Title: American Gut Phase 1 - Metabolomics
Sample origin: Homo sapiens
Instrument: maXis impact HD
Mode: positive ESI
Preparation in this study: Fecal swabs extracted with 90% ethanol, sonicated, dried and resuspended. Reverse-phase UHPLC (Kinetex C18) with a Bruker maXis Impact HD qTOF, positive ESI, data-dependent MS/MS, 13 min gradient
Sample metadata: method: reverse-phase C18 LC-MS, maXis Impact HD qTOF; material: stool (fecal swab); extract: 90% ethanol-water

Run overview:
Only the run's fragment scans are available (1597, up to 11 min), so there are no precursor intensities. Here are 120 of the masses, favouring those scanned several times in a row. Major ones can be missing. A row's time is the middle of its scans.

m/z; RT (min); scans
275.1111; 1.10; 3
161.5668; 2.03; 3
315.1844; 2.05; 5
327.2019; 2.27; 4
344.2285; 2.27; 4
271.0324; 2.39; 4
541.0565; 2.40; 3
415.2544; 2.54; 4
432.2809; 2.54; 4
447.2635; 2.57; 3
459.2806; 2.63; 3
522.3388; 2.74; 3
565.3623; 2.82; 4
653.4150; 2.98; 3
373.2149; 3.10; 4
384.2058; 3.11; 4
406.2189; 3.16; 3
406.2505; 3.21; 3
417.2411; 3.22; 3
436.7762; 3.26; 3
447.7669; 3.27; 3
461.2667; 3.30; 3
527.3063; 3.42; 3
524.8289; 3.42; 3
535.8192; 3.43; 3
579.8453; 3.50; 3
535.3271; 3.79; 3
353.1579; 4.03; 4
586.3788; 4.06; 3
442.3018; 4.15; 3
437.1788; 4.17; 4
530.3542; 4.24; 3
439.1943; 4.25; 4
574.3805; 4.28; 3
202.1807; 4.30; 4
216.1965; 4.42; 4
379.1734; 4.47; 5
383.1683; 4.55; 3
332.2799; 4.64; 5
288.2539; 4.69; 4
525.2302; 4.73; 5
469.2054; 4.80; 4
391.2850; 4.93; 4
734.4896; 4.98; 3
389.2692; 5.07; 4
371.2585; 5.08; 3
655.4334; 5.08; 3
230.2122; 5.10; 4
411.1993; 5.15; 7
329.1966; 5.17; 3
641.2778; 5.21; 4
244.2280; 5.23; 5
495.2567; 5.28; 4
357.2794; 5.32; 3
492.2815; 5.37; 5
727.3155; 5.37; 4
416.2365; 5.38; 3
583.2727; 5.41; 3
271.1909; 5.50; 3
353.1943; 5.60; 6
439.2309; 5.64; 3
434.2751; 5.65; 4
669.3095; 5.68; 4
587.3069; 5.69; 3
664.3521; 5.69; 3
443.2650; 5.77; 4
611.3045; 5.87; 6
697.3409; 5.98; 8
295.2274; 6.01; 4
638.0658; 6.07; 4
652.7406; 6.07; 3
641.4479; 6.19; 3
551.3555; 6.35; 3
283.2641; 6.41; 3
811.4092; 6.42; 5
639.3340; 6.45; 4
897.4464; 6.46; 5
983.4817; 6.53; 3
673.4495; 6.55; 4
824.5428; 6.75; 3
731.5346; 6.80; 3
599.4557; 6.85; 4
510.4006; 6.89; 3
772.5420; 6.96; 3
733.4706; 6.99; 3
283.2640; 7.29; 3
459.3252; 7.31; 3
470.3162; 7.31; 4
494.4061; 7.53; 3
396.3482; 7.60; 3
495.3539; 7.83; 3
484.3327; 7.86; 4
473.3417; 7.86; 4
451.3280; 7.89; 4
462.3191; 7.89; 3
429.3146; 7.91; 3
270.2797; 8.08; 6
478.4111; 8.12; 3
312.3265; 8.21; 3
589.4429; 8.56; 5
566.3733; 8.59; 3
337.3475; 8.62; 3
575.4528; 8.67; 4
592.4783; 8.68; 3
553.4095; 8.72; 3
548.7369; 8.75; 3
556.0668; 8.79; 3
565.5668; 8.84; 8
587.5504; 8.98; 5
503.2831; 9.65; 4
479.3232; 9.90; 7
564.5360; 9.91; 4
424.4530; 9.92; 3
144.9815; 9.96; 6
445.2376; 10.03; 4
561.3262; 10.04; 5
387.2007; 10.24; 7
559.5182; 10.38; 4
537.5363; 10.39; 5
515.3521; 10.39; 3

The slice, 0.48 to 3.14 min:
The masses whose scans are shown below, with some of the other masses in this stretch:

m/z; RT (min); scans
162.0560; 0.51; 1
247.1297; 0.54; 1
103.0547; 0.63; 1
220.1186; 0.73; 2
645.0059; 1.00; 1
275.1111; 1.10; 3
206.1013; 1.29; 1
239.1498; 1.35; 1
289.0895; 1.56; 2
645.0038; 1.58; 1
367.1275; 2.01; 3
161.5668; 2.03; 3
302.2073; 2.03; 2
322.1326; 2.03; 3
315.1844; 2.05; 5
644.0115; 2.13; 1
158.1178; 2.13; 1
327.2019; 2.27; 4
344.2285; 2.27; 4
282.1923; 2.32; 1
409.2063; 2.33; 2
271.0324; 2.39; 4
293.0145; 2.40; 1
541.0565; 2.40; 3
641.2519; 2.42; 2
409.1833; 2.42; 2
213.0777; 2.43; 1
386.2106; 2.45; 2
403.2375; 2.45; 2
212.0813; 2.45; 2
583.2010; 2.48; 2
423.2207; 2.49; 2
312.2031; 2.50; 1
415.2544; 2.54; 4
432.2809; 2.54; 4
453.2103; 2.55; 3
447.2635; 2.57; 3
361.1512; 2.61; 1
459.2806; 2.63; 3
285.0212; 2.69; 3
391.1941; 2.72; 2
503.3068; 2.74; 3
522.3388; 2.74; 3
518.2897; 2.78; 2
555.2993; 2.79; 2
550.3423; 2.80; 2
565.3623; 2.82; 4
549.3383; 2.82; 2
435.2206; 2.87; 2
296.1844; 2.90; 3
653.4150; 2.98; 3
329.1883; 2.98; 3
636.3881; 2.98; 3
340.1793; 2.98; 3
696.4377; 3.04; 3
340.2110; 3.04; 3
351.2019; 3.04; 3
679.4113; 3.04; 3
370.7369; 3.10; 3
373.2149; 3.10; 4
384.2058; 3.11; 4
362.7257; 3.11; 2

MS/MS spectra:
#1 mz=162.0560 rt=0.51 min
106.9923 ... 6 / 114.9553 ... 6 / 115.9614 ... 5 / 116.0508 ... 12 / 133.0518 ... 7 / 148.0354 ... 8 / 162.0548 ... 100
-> The ion is C9H8NO2+. This scan alone may not settle the call.

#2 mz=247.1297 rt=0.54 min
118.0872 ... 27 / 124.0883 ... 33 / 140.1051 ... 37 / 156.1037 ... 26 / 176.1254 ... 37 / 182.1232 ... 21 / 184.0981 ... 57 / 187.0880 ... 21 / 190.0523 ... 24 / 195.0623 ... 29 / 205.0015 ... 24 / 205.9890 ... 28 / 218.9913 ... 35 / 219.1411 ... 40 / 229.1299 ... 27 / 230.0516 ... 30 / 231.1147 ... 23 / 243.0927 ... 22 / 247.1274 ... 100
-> The ion is C10H19N2O5+. This scan alone may not settle the call.

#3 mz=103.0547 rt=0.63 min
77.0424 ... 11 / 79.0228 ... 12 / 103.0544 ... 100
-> The ion is C8H7+. This scan alone may not settle the call.

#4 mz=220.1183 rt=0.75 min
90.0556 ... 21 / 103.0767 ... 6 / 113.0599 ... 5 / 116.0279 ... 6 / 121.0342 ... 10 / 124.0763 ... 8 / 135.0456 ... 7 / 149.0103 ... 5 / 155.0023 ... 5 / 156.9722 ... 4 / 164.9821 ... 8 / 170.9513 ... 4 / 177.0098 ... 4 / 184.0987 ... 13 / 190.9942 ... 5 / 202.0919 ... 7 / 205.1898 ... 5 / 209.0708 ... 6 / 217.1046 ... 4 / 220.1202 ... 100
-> Small ions: 113.0599 C6H9O2+, 90.0556 C3H8NO2+.

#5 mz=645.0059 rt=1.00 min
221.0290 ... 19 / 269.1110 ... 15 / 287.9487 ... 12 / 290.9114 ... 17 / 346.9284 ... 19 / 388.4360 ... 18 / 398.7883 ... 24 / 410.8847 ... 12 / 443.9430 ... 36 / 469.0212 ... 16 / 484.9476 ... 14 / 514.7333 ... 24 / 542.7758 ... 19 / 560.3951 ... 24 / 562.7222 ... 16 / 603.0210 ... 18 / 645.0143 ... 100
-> Reads as inorganic or metal-containing ion.

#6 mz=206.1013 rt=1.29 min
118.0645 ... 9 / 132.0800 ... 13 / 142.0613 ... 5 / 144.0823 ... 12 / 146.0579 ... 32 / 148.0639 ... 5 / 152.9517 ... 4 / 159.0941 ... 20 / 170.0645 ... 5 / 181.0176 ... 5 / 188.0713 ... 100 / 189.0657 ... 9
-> No confident match or formula.

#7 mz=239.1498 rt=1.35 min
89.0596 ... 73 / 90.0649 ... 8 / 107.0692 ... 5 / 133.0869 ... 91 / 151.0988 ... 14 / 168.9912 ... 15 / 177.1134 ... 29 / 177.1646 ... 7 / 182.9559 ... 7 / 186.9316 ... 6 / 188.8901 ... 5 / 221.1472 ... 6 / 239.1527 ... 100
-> Small ions: 107.0692 C4H11O3+, 89.0596 C4H9O2+.

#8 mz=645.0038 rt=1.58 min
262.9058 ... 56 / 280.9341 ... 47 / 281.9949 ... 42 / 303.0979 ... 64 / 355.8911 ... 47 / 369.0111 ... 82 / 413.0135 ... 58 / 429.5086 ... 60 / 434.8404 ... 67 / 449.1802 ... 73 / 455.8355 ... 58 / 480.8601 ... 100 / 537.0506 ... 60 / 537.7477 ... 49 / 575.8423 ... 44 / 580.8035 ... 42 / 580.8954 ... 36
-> Reads as inorganic or metal-containing ion.

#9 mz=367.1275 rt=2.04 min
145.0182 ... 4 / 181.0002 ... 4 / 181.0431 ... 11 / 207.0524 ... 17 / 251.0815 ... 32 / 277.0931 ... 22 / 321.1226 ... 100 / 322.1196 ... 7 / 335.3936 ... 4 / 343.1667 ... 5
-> Tentative composition C20H19N2O5+. This scan alone may not settle the call.
Assigned peaks:
  207.0524: C10H9NO4+•
  251.0815: C15H11N2O2+
  277.0931: C14H15NO5+•
  321.1226: C19H17N2O3+ (loss of CH2O2)

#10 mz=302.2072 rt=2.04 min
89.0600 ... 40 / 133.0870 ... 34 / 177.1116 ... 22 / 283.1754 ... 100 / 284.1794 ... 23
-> Reads as magnesium adduct ion (MgC16H31O2Na+).

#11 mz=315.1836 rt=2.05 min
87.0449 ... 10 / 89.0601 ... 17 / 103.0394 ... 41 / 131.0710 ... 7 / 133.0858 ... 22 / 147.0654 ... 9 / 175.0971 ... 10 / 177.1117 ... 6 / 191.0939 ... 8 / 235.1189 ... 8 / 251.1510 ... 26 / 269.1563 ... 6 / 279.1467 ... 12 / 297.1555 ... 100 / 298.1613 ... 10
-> Reads as magnesium adduct ion (MgC15H31O3S+).

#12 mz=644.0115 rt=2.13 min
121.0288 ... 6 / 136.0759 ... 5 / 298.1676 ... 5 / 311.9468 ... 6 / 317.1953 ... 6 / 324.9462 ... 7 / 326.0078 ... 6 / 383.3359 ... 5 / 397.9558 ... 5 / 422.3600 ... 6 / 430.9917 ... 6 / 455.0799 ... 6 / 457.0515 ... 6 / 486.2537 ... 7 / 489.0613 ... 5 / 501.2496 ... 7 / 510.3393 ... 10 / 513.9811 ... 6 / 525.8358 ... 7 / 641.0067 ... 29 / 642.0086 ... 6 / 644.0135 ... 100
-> Small ions: 136.0759 C8H10NO+.

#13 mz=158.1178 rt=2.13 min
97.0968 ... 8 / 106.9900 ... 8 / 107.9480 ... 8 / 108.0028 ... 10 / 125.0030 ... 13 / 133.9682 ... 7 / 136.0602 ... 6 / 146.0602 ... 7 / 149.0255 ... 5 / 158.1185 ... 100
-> The ion is C8H16NO2+. This scan alone may not settle the call.

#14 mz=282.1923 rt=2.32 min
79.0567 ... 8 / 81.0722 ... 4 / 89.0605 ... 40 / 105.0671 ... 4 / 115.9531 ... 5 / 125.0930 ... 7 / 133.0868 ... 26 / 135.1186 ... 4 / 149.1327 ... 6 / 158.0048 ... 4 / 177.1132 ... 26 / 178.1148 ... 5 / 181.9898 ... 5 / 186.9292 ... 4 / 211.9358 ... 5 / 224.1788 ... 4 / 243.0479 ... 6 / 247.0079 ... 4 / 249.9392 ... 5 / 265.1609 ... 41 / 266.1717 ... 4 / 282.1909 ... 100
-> The ion is C12H28NO6+. This scan alone may not settle the call.

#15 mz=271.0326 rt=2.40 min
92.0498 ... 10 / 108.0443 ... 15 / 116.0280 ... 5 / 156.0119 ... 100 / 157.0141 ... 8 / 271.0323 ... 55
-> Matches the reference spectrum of sulfamethizole. Formula C9H10N4O2S2, ion [M+H]+, structure Cc1nnc(NS(=O)(=O)c2ccc(N)cc2)s1. No standard was run, so an isomer is possible. Belongs to Benzene and substituted derivatives.
Assigned peaks:
  92.0498: C6H6N+ (*c1ccc(N)cc1)
  108.0443: C6H6NO+
  116.0280: C3H6N3S+
  156.0119: C6H6NO2S+ (*S(=O)(=O)c1ccc(N)cc1)
  271.0323: C9H11N4O2S2+ (precursor)

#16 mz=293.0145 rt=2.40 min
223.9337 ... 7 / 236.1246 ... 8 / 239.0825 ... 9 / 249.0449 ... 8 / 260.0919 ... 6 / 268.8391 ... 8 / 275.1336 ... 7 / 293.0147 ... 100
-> Comes out with scan 15, and together they fit one molecule, C9H10N4O2S2, as [M+H]+ there and [M+Na]+ here. That would make the ion C9H10N4NaO2S2+.

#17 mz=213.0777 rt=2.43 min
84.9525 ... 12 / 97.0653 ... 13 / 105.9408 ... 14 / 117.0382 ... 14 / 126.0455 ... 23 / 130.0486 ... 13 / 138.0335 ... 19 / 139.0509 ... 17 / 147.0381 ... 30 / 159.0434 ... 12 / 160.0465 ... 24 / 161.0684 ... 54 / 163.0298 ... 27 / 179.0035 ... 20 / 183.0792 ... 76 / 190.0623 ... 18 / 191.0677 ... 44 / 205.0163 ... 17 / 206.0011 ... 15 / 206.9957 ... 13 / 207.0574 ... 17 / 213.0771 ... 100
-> Small ions: 97.0653 C6H9O+.

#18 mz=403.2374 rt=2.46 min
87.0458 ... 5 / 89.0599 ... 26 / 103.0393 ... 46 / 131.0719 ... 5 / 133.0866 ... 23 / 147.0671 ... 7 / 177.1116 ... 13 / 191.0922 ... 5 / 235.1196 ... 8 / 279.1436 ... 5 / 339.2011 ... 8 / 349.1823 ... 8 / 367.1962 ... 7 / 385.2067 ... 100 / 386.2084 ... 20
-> Reads as magnesium adduct ion (MgC14H36N4O6Na+).

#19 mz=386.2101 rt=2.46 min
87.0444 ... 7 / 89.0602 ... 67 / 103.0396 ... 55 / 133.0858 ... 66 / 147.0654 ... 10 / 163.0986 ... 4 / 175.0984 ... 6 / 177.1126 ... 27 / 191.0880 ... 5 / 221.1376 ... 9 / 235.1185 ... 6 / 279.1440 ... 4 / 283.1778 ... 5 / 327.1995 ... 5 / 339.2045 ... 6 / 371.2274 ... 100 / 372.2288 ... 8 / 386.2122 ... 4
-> Reads as magnesium adduct ion (MgC13H34N2O9+). This scan alone may not settle the call.

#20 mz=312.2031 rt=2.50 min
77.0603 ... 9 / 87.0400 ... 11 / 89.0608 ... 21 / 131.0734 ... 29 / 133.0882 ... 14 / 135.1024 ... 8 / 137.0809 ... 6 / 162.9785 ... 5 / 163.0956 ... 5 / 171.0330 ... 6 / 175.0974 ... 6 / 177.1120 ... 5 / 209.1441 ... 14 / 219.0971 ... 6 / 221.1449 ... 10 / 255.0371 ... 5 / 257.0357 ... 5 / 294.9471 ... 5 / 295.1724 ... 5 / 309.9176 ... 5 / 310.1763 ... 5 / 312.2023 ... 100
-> Tentative composition C13H30NO7+. This scan alone may not settle the call.

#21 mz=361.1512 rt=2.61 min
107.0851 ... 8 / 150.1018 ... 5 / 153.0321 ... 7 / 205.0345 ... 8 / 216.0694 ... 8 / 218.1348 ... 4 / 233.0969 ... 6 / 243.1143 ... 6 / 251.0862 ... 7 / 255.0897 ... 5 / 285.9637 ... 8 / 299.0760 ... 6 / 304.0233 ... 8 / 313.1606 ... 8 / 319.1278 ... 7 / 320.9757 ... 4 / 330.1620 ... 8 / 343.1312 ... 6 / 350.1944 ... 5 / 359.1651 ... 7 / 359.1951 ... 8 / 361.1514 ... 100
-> The ion is C20H22N2NaO3+. Another ion of the same compound would help confirm this.

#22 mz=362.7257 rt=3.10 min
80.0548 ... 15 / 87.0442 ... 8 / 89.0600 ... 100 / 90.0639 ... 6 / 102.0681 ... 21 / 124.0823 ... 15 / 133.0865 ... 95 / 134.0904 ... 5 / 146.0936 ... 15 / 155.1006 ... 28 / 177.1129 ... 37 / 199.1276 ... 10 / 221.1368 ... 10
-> Small ions: 89.0600 C4H9O2+, 87.0442 C4H7O2+.

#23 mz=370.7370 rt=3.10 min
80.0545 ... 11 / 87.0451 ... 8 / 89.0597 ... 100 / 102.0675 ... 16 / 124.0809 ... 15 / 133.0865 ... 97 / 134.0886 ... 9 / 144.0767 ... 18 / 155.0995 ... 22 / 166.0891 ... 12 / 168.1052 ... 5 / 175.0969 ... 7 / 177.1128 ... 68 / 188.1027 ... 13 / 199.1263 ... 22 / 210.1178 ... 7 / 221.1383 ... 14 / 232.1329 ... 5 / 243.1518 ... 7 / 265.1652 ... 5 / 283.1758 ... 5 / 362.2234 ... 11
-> Small ions: 89.0597 C4H9O2+.

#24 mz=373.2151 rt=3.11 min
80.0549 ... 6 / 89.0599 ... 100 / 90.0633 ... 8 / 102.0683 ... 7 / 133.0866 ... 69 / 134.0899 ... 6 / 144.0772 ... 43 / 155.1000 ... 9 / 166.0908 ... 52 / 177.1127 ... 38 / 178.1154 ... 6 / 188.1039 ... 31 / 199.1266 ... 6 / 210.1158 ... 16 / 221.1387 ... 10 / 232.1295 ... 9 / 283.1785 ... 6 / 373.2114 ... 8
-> Reads as magnesium adduct ion (MgC11H33N4O8+).

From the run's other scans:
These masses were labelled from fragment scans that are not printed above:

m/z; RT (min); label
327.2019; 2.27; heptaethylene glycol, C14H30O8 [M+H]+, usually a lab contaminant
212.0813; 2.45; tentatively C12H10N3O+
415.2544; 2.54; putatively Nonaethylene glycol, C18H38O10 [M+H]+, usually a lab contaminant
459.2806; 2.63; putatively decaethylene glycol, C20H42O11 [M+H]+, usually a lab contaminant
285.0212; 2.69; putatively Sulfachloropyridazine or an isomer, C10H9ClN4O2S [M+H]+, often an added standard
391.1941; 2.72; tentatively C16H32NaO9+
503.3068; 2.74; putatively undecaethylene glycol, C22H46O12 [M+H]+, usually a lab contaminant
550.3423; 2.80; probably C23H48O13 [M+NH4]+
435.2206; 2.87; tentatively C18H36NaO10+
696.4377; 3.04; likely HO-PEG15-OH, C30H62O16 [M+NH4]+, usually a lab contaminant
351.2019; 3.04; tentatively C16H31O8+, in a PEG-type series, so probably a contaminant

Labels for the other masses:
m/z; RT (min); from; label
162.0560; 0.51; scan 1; probably C9H8NO2+
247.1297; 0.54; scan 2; probably C10H19N2O5+
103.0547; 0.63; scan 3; probably C8H7+
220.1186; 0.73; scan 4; unknown
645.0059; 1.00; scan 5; probably an inorganic or metal-containing ion
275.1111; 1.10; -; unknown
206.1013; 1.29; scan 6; unknown
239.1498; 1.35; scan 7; unknown
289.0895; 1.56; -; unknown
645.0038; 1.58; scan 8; probably an inorganic or metal-containing ion
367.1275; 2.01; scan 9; tentatively C20H19N2O5+
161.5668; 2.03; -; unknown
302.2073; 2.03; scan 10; probably a magnesium adduct ion
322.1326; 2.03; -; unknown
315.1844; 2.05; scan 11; probably a magnesium adduct ion
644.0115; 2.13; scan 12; unknown
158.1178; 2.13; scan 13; probably C8H16NO2+
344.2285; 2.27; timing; probably [M+NH4]+ of the molecule that gives 327.2019 (heptaethylene glycol), usually a lab contaminant
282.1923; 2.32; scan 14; probably C12H28NO6+
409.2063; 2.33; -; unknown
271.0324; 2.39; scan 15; putatively sulfamethizole, C9H10N4O2S2 [M+H]+, often an added standard
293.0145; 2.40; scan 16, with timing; probably [M+Na]+ of the molecule that gives 271.0324 (putatively sulfamethizole), often an added standard
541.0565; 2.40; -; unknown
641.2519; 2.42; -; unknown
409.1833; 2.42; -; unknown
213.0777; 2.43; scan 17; unknown
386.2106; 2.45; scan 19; probably a magnesium adduct ion
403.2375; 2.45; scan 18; probably a magnesium adduct ion
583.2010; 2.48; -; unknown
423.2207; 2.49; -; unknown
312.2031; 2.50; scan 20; tentatively C13H30NO7+
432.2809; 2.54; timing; probably [M+NH4]+ of the molecule that gives 415.2544 (putatively Nonaethylene glycol), usually a lab contaminant
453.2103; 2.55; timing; probably [M+K]+ of the molecule that gives 415.2544 (putatively Nonaethylene glycol), usually a lab contaminant
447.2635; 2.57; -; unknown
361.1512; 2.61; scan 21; probably C20H22N2NaO3+
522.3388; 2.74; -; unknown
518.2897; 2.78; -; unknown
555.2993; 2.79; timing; probably [M+Na]+ of the molecule that gives 550.3423 (C23H48O13)
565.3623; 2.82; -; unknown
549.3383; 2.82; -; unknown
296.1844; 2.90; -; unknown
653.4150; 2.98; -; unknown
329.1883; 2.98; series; likely an ethoxylated polymer, in a series 44.026 Da apart in neutral mass
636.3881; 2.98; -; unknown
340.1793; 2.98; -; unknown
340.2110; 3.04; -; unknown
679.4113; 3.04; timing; probably [M+H]+ of the molecule that gives 696.4377 (likely HO-PEG15-OH), usually a lab contaminant
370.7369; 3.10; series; likely an ethoxylated polymer, in a series 44.026 Da apart in neutral mass
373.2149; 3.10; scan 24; probably a magnesium adduct ion, in a PEG-type series, so probably a contaminant
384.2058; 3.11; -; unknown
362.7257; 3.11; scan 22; unknown

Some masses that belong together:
- At 2.27 min, 2 masses probably come from one molecule, heptaethylene glycol (C14H30O8), usually a lab contaminant: 327.2019 [M+H]+ and 344.2285 [M+NH4]+.
- At 2.39 min, 2 masses probably come from one molecule, putatively sulfamethizole (C9H10N4O2S2), often an added standard: 271.0324 [M+H]+ and 293.0145 [M+Na]+.
- At 2.54 min, 3 masses probably come from one molecule, putatively Nonaethylene glycol (C18H38O10), usually a lab contaminant: 415.2544 [M+H]+, 432.2809 [M+NH4]+ and 453.2103 [M+K]+.
- At 2.80 min, 2 masses probably come from one molecule, C23H48O13: 550.3423 [M+NH4]+ and 555.2993 [M+Na]+.
- At 3.04 min, 2 masses probably come from one molecule, likely HO-PEG15-OH (C30H62O16), usually a lab contaminant: 696.4377 [M+NH4]+ and 679.4113 [M+H]+.